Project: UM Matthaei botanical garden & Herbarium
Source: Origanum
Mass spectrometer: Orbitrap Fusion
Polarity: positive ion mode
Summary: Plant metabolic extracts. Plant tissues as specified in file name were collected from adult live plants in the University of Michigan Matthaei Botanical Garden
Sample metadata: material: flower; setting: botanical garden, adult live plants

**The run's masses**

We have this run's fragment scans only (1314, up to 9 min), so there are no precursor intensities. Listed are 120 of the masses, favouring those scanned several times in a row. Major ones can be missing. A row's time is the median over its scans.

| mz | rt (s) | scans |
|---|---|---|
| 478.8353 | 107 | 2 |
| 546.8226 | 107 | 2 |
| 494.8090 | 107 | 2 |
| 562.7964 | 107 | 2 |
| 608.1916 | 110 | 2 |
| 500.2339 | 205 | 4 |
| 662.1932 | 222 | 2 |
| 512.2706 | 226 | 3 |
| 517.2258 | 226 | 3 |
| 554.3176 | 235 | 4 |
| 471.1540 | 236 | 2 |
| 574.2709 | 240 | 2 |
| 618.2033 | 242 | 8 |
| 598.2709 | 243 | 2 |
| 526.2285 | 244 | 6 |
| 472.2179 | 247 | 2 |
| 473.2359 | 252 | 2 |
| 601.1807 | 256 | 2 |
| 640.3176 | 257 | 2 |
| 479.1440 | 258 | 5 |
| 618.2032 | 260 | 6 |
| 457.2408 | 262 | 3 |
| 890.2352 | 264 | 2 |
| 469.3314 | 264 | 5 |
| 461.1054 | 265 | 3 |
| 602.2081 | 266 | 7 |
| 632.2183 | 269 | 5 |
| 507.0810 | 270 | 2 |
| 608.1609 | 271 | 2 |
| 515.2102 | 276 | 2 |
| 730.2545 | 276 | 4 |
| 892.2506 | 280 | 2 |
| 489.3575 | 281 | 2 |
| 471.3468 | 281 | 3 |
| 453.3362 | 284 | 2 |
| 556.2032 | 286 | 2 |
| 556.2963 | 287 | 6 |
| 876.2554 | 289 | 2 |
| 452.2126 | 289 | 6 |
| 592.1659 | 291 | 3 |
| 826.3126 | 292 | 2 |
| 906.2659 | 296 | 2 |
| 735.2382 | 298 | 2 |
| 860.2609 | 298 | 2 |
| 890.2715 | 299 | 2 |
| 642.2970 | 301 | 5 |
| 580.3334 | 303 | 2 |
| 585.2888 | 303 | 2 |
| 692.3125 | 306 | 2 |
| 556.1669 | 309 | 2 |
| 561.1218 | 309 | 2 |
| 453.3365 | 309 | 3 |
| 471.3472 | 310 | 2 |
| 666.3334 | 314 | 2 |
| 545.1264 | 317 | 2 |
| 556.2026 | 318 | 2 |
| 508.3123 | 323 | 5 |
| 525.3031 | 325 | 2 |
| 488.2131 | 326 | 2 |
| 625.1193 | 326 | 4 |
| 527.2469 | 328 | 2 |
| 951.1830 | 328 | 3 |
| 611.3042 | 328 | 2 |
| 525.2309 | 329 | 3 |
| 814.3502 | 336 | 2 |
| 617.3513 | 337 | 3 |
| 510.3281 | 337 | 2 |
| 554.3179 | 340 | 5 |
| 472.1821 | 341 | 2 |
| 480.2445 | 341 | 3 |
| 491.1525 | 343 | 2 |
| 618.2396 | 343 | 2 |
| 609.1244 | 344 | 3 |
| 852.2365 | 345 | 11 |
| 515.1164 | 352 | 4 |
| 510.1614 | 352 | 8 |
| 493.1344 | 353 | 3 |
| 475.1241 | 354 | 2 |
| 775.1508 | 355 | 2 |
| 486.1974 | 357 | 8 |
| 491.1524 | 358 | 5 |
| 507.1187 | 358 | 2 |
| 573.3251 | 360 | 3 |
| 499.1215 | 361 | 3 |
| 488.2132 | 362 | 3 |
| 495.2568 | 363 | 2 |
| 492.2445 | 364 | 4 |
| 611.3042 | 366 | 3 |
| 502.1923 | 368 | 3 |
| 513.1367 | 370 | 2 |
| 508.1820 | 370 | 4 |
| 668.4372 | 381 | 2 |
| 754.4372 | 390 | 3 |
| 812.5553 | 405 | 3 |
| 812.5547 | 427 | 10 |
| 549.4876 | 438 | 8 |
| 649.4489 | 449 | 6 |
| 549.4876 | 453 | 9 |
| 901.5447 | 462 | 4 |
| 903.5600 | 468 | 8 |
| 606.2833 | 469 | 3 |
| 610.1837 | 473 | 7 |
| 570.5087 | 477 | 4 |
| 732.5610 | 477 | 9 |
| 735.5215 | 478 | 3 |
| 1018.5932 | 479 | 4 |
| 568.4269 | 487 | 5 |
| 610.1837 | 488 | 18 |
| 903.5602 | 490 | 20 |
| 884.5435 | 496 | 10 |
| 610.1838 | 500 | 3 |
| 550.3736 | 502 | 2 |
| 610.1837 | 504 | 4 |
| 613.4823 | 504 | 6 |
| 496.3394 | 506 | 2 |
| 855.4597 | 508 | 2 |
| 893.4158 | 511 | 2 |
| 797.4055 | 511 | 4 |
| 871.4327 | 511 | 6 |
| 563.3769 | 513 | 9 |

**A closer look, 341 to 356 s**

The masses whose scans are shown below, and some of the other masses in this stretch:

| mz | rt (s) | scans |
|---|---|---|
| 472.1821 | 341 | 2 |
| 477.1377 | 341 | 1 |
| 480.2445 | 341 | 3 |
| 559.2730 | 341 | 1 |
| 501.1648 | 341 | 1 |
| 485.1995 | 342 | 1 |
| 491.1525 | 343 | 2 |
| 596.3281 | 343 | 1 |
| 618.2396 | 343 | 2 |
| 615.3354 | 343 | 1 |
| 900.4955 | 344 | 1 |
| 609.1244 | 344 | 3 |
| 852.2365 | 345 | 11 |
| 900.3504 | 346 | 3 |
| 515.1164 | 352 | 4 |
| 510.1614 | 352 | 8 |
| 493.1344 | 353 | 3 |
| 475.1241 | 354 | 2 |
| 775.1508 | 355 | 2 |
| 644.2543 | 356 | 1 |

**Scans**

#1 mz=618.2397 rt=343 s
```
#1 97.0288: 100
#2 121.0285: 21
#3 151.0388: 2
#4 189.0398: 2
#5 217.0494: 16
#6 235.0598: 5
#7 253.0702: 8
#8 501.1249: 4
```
Ion C27H40NO15+, likely [M+NH4]+ of C27H36O15; structure open. Confidence 0.71.
Fragment ions:
- 97.0288 C5H5O2+
- 121.0285 C7H5O2+
- 217.0494 C12H9O4+
- 235.0598 C12H11O5+
- 253.0702 C12H13O6+

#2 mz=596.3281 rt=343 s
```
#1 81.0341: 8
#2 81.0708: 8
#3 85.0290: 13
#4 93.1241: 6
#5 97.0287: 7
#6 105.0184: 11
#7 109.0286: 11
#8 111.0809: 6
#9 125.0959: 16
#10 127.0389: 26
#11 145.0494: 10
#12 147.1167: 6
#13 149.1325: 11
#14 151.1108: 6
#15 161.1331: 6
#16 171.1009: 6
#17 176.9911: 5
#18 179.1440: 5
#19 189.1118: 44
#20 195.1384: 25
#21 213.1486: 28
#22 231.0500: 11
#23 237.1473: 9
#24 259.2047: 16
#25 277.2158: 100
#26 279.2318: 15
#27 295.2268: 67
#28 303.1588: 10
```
Ion C27H50NO13+, likely [M+NH4]+ of C27H46O13; structure open. Confidence 0.92.
Fragment ions:
- 81.0341 C5H5O+
- 81.0708 C6H9+
- 85.0290 C4H5O2+
- 97.0287 C5H5O2+
- 105.0184 C3H5O4+
- 109.0286 C6H5O2+
- 111.0809 C7H11O+
- 125.0959 C8H13O+
- 127.0389 C6H7O3+
- 145.0494 C6H9O4+
- 147.1167 C11H15+
- 149.1325 C11H17+
- 161.1331 C12H17+
- 171.1009 C9H15O3+
- 179.1440 C12H19O+
- 189.1118 C9H17O4+
- 195.1384 C12H19O2+
- 213.1486 C12H21O3+
- 231.0500 C9H11O7+
- 259.2047 C18H27O+
- 277.2158 C18H29O2+
- 279.2318 C18H31O2+
- 295.2268 C18H31O3+
- 303.1588 C18H23O4+

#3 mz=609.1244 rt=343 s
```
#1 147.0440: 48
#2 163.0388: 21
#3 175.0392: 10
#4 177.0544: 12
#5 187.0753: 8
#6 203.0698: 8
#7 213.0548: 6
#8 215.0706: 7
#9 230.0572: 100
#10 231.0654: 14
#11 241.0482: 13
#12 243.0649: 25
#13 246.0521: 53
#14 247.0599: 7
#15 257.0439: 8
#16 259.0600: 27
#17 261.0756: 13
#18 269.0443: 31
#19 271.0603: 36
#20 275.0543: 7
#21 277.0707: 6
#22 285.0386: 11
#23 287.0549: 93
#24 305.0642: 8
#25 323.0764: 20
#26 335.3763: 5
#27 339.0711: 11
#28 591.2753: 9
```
Best ion formula, uncertain: C30H25O14+. Confidence 0.83.
Fragment ions:
- 147.0440 C9H7O2+
- 163.0388 C9H7O3+
- 175.0392 C10H7O3+
- 177.0544 C10H9O3+
- 187.0753 C12H11O2+
- 203.0698 C12H11O3+
- 213.0548 C13H9O3+
- 215.0706 C13H11O3+
- 230.0572 C13H10O4+•
- 231.0654 C13H11O4+
- 243.0649 C14H11O4+
- 246.0521 C13H10O5+•
- 247.0599 C13H11O5+
- 257.0439 C14H9O5+
- 259.0600 C14H11O5+
- 261.0756 C14H13O5+
- 269.0443 C15H9O5+
- 271.0603 C15H11O5+
- 275.0543 C14H11O6+
- 277.0707 C14H13O6+
- 285.0386 C15H9O6+
- 287.0549 C15H11O6+
- 323.0764 C15H15O8+
- 339.0711 C15H15O9+

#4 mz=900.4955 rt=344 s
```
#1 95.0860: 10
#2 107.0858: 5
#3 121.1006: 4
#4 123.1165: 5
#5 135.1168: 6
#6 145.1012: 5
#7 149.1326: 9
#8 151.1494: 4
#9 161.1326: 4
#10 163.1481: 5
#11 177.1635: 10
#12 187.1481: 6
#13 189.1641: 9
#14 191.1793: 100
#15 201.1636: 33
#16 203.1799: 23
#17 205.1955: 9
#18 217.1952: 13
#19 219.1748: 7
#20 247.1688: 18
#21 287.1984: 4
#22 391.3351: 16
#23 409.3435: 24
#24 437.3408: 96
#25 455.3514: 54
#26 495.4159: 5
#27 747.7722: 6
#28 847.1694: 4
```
Ion C45H74NO17+, likely [M+NH4]+ of C45H70O17; structure open. Confidence 0.96. Class: Prenol lipids.
Fragment ions:
- 95.0860 C7H11+
- 107.0858 C8H11+
- 121.1006 C9H13+
- 123.1165 C9H15+
- 135.1168 C10H15+
- 145.1012 C11H13+
- 149.1326 C11H17+
- 161.1326 C12H17+
- 163.1481 C12H19+
- 177.1635 C13H21+
- 187.1481 C14H19+
- 189.1641 C14H21+
- 191.1793 C14H23+
- 201.1636 C15H21+
- 203.1799 C15H23+
- 205.1955 C15H25+
- 217.1952 C16H25+
- 219.1748 C15H23O+
- 247.1688 C16H23O2+
- 391.3351 C29H43+
- 437.3408 C30H45O2+
- 455.3514 C30H47O3+

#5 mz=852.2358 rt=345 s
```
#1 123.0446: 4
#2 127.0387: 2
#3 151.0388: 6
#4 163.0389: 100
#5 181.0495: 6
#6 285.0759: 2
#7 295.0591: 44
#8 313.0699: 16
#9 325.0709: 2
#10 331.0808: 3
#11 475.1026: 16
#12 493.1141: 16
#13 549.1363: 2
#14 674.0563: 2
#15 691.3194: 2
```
Ion C41H42NO19+, likely [M+NH4]+ of C41H38O19; structure open. Confidence 0.90.
Fragment ions:
- 151.0388 C8H7O3+
- 163.0389 C9H7O3+
- 181.0495 C9H9O4+
- 295.0591 C17H11O5+
- 313.0699 C17H13O6+
- 475.1026 C26H19O9+
- 493.1141 C26H21O10+

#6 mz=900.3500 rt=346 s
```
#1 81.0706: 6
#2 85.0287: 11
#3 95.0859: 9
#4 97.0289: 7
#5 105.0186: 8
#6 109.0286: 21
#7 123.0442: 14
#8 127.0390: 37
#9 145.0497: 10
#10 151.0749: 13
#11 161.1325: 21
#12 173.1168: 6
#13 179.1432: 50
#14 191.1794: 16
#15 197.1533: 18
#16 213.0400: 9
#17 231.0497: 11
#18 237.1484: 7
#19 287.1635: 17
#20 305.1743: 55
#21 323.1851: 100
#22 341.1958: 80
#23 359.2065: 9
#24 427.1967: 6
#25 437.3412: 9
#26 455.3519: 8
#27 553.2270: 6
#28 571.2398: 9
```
Small ions: 161.1325 C12H17+, 123.0442 C7H7O2+, 109.0286 C6H5O2+, 105.0186 C3H5O4+, 97.0289 C5H5O2+, 95.0859 C7H11+, 85.0287 C4H5O2+, 81.0706 C6H9+.

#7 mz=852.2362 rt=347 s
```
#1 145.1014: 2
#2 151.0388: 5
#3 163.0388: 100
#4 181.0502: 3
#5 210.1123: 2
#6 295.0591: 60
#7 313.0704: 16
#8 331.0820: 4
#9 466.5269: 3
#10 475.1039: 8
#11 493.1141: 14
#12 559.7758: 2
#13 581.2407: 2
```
Ion C41H42NO19+, likely [M+NH4]+ of C41H38O19; structure open. Confidence 0.90.
Fragment ions:
- 151.0388 C8H7O3+
- 163.0388 C9H7O3+
- 295.0591 C17H11O5+
- 313.0704 C17H13O6+
- 331.0820 C17H15O7+
- 475.1039 C26H19O9+
- 493.1141 C26H21O10+

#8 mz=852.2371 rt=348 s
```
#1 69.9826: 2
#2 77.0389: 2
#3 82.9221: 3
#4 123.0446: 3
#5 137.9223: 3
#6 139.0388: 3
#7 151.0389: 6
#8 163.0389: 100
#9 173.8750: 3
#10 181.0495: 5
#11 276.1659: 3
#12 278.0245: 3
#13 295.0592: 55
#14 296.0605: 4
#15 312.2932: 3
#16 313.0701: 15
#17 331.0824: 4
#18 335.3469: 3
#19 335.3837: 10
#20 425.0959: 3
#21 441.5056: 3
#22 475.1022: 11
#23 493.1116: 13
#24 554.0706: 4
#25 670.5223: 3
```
Ion C41H42NO19+, likely [M+NH4]+ of C41H38O19; structure open. Confidence 0.88.
Fragment ions:
- 151.0389 C8H7O3+
- 163.0389 C9H7O3+
- 181.0495 C9H9O4+
- 295.0592 C17H11O5+
- 313.0701 C17H13O6+
- 331.0824 C17H15O7+
- 475.1022 C26H19O9+
- 493.1116 C26H21O10+

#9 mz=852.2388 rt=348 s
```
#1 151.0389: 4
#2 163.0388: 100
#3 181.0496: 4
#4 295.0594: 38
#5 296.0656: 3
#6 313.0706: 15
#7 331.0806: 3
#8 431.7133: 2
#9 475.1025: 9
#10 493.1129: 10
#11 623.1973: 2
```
Ion C41H42NO19+, likely [M+NH4]+ of C41H38O19; structure open. Confidence 0.90.
Fragment ions:
- 151.0389 C8H7O3+
- 163.0388 C9H7O3+
- 295.0594 C17H11O5+
- 313.0706 C17H13O6+
- 475.1025 C26H19O9+
- 493.1129 C26H21O10+

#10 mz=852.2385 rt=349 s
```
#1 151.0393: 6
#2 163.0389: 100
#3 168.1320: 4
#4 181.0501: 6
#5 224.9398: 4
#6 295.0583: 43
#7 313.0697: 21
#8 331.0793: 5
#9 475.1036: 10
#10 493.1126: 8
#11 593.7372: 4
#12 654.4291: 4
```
Ion C41H42NO19+, likely [M+NH4]+ of C41H38O19; structure open. Confidence 0.90.
Fragment ions:
- 151.0393 C8H7O3+
- 163.0389 C9H7O3+
- 181.0501 C9H9O4+
- 313.0697 C17H13O6+
- 475.1036 C26H19O9+
- 493.1126 C26H21O10+

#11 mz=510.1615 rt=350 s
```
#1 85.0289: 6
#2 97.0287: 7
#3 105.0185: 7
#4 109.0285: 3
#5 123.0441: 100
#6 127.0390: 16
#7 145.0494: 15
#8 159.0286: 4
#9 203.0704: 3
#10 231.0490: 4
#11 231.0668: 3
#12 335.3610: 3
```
Ion C23H28NO12+, likely [M+NH4]+ of C23H24O12; structure open. Confidence 0.97.
Fragment ions:
- 85.0289 C4H5O2+
- 97.0287 C5H5O2+
- 105.0185 C3H5O4+
- 123.0441 C7H7O2+
- 127.0390 C6H7O3+
- 145.0494 C6H9O4+
- 159.0286 C6H7O5+

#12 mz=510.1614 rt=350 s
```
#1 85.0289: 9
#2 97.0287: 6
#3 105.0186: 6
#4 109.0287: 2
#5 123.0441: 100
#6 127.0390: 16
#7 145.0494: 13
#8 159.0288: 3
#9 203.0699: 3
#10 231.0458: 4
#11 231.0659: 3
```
Ion C23H28NO12+, likely [M+NH4]+ of C23H24O12; structure open. Confidence 0.97.
Fragment ions:
- 85.0289 C4H5O2+
- 97.0287 C5H5O2+
- 105.0186 C3H5O4+
- 123.0441 C7H7O2+
- 127.0390 C6H7O3+
- 145.0494 C6H9O4+

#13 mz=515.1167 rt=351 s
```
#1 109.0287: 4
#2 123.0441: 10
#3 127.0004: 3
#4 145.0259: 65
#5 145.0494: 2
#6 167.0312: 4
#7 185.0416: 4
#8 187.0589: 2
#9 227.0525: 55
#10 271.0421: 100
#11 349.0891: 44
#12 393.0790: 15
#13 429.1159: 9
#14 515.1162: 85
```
Comes out with scan 11, and the two masses fit one molecule, C23H24O12, as [M+NH4]+ there and [M+Na]+ here. The ion is then C23H24NaO12+.
Fragment ions:
- 123.0441 C7H7O2+
- 145.0259 C7H6NaO2+
- 167.0312 C6H8NaO4+
- 227.0525 C8H12NaO6+
- 271.0421 C9H12NaO8+
- 349.0891 C15H18NaO8+
- 393.0790 C16H18NaO10+
- 429.1159 C20H22NaO9+ (C3H2O3 lost)
- 515.1162 C23H24NaO12+ (precursor)

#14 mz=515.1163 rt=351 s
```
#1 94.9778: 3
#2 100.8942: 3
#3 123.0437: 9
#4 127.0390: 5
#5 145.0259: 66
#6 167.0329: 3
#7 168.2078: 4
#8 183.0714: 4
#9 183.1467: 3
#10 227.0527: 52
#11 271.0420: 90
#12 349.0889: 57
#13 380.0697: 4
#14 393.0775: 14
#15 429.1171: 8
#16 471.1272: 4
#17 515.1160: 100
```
Comes out with scan 11, and the two masses fit one molecule, C23H24O12, as [M+NH4]+ there and [M+Na]+ here. That would make the ion C23H24NaO12+.
Fragment ions:
- 123.0437 C7H7O2+
- 127.0390 C6H7O3+
- 145.0259 C7H6NaO2+
- 227.0527 C8H12NaO6+
- 271.0420 C9H12NaO8+
- 349.0889 C15H18NaO8+
- 429.1171 C20H22NaO9+ (C3H2O3 lost)
- 471.1272 C22H24NaO10+ (CO2 lost)
- 515.1160 C23H24NaO12+ (precursor)

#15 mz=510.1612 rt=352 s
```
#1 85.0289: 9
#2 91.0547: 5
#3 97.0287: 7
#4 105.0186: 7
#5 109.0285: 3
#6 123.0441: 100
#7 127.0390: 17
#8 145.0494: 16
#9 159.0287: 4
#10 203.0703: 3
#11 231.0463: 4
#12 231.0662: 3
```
Ion C23H28NO12+, likely [M+NH4]+ of C23H24O12; structure open. Confidence 0.97.
Fragment ions:
- 85.0289 C4H5O2+
- 91.0547 C7H7+
- 97.0287 C5H5O2+
- 105.0186 C3H5O4+
- 123.0441 C7H7O2+
- 127.0390 C6H7O3+
- 145.0494 C6H9O4+
- 159.0287 C6H7O5+

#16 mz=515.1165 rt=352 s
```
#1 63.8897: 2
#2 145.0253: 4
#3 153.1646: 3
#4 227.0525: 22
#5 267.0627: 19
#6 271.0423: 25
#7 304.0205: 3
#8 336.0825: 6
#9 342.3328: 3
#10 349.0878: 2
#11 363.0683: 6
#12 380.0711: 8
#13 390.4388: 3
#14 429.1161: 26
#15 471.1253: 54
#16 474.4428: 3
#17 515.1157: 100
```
Comes out with scan 11, and the two masses fit one molecule, C23H24O12, as [M+NH4]+ there and [M+Na]+ here. So this ion is probably C23H24NaO12+.
Structure candidates for C23H24O12 [M+Na]+, most likely first:
- 0.15 O=C(O)CC(=O)OCC1OC(Oc2c(O)cc(O)cc2C=Cc2ccc(O)cc2)C(O)C(O)C1O (in silico)
- 0.09 COc1cc(C=Cc2ccc(OC3OC(COC(=O)CC(=O)O)C(O)C(O)C3O)cc2)oc(=O)c1
- 0.76 other
Fragment ions:
- 145.0253 C7H6NaO2+
- 227.0525 C8H12NaO6+
- 267.0627 C14H12NaO4+
- 271.0423 C9H12NaO8+
- 336.0825 C14H17NaO8+•
- 363.0683 C15H16NaO9+
- 380.0711 C15H17NaO10+•
- 429.1161 C20H22NaO9+ (C3H2O3 lost)
- 471.1253 C22H24NaO10+ (CO2 lost)
- 515.1157 C23H24NaO12+ (precursor)

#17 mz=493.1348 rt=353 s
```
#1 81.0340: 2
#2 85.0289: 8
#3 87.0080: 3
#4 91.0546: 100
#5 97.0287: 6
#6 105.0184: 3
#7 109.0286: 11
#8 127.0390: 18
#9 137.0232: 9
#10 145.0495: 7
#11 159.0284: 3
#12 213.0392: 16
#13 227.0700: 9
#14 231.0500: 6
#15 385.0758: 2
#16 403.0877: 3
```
Appears at about the same time as scan 11, and the two masses fit one molecule, C23H24O12, as [M+NH4]+ there and [M+H]+ here. That would make the ion C23H25O12+.
Fragment ions:
- 85.0289 C4H5O2+
- 91.0546 C7H7+
- 97.0287 C5H5O2+
- 109.0286 C6H5O2+
- 127.0390 C6H7O3+
- 137.0232 C7H5O3+
- 145.0495 C6H9O4+
- 213.0392 C9H9O6+
- 227.0700 C14H11O3+
- 231.0500 C9H11O7+

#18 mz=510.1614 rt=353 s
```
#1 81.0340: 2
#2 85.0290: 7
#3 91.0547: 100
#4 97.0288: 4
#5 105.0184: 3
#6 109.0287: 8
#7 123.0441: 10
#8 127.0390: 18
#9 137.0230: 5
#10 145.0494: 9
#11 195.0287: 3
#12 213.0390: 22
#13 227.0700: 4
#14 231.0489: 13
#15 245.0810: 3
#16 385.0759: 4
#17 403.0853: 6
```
Ion C23H28NO12+, likely [M+NH4]+ of C23H24O12; structure open. Confidence 0.96.
Fragment ions:
- 85.0290 C4H5O2+
- 91.0547 C7H7+
- 97.0288 C5H5O2+
- 109.0287 C6H5O2+
- 123.0441 C7H7O2+
- 127.0390 C6H7O3+
- 137.0230 C7H5O3+
- 145.0494 C6H9O4+
- 213.0390 C9H9O6+
- 385.0759 C16H17O11+

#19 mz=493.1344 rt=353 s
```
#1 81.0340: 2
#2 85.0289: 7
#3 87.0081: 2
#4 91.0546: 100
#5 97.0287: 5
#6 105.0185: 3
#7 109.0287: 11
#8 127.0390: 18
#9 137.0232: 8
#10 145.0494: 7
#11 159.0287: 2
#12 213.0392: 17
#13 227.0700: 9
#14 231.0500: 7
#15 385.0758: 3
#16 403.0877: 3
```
Comes out with scan 11, and the two masses fit one molecule, C23H24O12, as [M+NH4]+ there and [M+H]+ here. So this ion is probably C23H25O12+.
Fragment ions:
- 85.0289 C4H5O2+
- 91.0546 C7H7+
- 97.0287 C5H5O2+
- 109.0287 C6H5O2+
- 127.0390 C6H7O3+
- 137.0232 C7H5O3+
- 145.0494 C6H9O4+
- 213.0392 C9H9O6+
- 227.0700 C14H11O3+
- 231.0500 C9H11O7+

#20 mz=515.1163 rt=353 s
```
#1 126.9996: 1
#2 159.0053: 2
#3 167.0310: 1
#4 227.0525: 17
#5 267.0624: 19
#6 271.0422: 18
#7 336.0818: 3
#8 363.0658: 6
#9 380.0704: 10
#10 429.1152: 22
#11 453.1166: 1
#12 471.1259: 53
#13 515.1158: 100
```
Appears at about the same time as scan 11, and together they fit one molecule, C23H24O12, as [M+NH4]+ there and [M+Na]+ here. The ion is then C23H24NaO12+.
Structure candidates for C23H24O12 [M+Na]+, most likely first:
- 0.15 O=C(O)CC(=O)OCC1OC(Oc2c(O)cc(O)cc2C=Cc2ccc(O)cc2)C(O)C(O)C1O (in silico)
- 0.09 COc1cc(C=Cc2ccc(OC3OC(COC(=O)CC(=O)O)C(O)C(O)C3O)cc2)oc(=O)c1
- 0.76 other
Fragment ions:
- 227.0525 C8H12NaO6+
- 267.0624 C14H12NaO4+
- 271.0422 C9H12NaO8+
- 380.0704 C15H17NaO10+•
- 429.1152 C20H22NaO9+ (C3H2O3 lost)
- 471.1259 C22H24NaO10+ (CO2 lost)
- 515.1158 C23H24NaO12+ (precursor)

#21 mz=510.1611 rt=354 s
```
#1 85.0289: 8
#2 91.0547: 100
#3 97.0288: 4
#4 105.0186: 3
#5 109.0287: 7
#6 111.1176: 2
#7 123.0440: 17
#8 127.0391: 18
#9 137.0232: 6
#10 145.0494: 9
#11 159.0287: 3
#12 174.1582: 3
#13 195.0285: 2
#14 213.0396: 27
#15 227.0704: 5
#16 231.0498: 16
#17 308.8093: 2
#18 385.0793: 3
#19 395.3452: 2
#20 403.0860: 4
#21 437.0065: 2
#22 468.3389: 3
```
Ion C23H28NO12+, likely [M+NH4]+ of C23H24O12; structure open. Confidence 0.94.
Fragment ions:
- 85.0289 C4H5O2+
- 91.0547 C7H7+
- 109.0287 C6H5O2+
- 123.0440 C7H7O2+
- 127.0391 C6H7O3+
- 137.0232 C7H5O3+
- 145.0494 C6H9O4+
- 213.0396 C9H9O6+
- 227.0704 C14H11O3+
- 231.0498 C9H11O7+
- 403.0860 C16H19O12+

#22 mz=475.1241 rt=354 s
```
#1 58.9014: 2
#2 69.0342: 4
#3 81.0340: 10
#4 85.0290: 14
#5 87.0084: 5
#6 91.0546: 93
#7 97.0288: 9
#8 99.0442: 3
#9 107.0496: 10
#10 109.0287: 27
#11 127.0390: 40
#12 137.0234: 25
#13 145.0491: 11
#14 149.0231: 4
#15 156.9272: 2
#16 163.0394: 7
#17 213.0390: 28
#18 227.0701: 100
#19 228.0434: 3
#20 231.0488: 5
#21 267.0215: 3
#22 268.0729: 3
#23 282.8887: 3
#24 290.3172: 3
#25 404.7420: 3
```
Composition C23H23O11+; not identified further. Confidence 0.97.
Fragment ions:
- 81.0340 C5H5O+
- 85.0290 C4H5O2+
- 87.0084 C3H3O3+
- 91.0546 C7H7+
- 97.0288 C5H5O2+
- 107.0496 C7H7O+
- 109.0287 C6H5O2+
- 127.0390 C6H7O3+
- 137.0234 C7H5O3+
- 145.0491 C6H9O4+
- 163.0394 C9H7O3+
- 213.0390 C9H9O6+
- 227.0701 C14H11O3+

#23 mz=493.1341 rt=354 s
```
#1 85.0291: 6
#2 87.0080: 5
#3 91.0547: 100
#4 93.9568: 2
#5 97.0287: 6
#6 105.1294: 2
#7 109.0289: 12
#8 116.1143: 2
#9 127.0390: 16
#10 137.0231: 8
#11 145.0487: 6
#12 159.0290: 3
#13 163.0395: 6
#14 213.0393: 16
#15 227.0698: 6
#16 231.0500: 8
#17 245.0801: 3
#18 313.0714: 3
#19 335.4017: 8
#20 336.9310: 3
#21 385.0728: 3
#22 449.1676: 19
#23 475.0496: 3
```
Comes out with scan 11, and together they fit one molecule, C23H24O12, as [M+NH4]+ there and [M+H]+ here. So this ion is probably C23H25O12+.
Fragment ions:
- 85.0291 C4H5O2+
- 87.0080 C3H3O3+
- 91.0547 C7H7+
- 97.0287 C5H5O2+
- 109.0289 C6H5O2+
- 127.0390 C6H7O3+
- 137.0231 C7H5O3+
- 145.0487 C6H9O4+
- 163.0395 C9H7O3+
- 213.0393 C9H9O6+
- 227.0698 C14H11O3+
- 231.0500 C9H11O7+

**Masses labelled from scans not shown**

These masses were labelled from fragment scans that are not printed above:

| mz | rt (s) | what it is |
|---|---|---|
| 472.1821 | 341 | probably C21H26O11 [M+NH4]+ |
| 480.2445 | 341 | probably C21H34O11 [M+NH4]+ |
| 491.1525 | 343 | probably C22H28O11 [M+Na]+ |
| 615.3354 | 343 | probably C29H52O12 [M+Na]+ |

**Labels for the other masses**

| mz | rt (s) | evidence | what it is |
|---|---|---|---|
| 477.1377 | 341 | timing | probably [M+Na]+ of the molecule that gives 472.1821 (C21H26O11) |
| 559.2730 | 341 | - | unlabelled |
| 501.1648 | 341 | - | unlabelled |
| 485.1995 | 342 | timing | probably [M+Na]+ of the molecule that gives 480.2445 (C21H34O11) |
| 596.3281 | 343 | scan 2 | probably C27H46O13 [M+NH4]+ |
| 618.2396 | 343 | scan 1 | probably C27H36O15 [M+NH4]+ |
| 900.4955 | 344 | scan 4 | probably C45H70O17 [M+NH4]+ |
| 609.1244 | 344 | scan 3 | tentatively C30H25O14+ |
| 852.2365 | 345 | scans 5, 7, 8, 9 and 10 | probably C41H38O19 [M+NH4]+ |
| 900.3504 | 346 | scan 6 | unlabelled |
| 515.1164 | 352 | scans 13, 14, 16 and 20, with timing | probably [M+Na]+ of the molecule that gives 510.1614 (C23H24O12) |
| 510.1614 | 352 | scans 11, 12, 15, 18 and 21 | probably C23H24O12 [M+NH4]+ |
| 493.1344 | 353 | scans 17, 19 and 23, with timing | probably [M+H]+ of the molecule that gives 510.1614 (C23H24O12) |
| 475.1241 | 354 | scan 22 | C23H23O11+ |
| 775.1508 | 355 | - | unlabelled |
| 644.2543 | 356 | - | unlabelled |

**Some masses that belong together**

- At 341 s, 2 masses probably come from one molecule, C21H26O11: 472.1821 [M+NH4]+ and 477.1377 [M+Na]+.
- At 341 s, 2 masses probably come from one molecule, C21H34O11: 480.2445 [M+NH4]+ and 485.1995 [M+Na]+.
- At 352 s, 3 masses probably come from one molecule, C23H24O12: 510.1614 [M+NH4]+, 493.1344 [M+H]+ and 515.1164 [M+Na]+.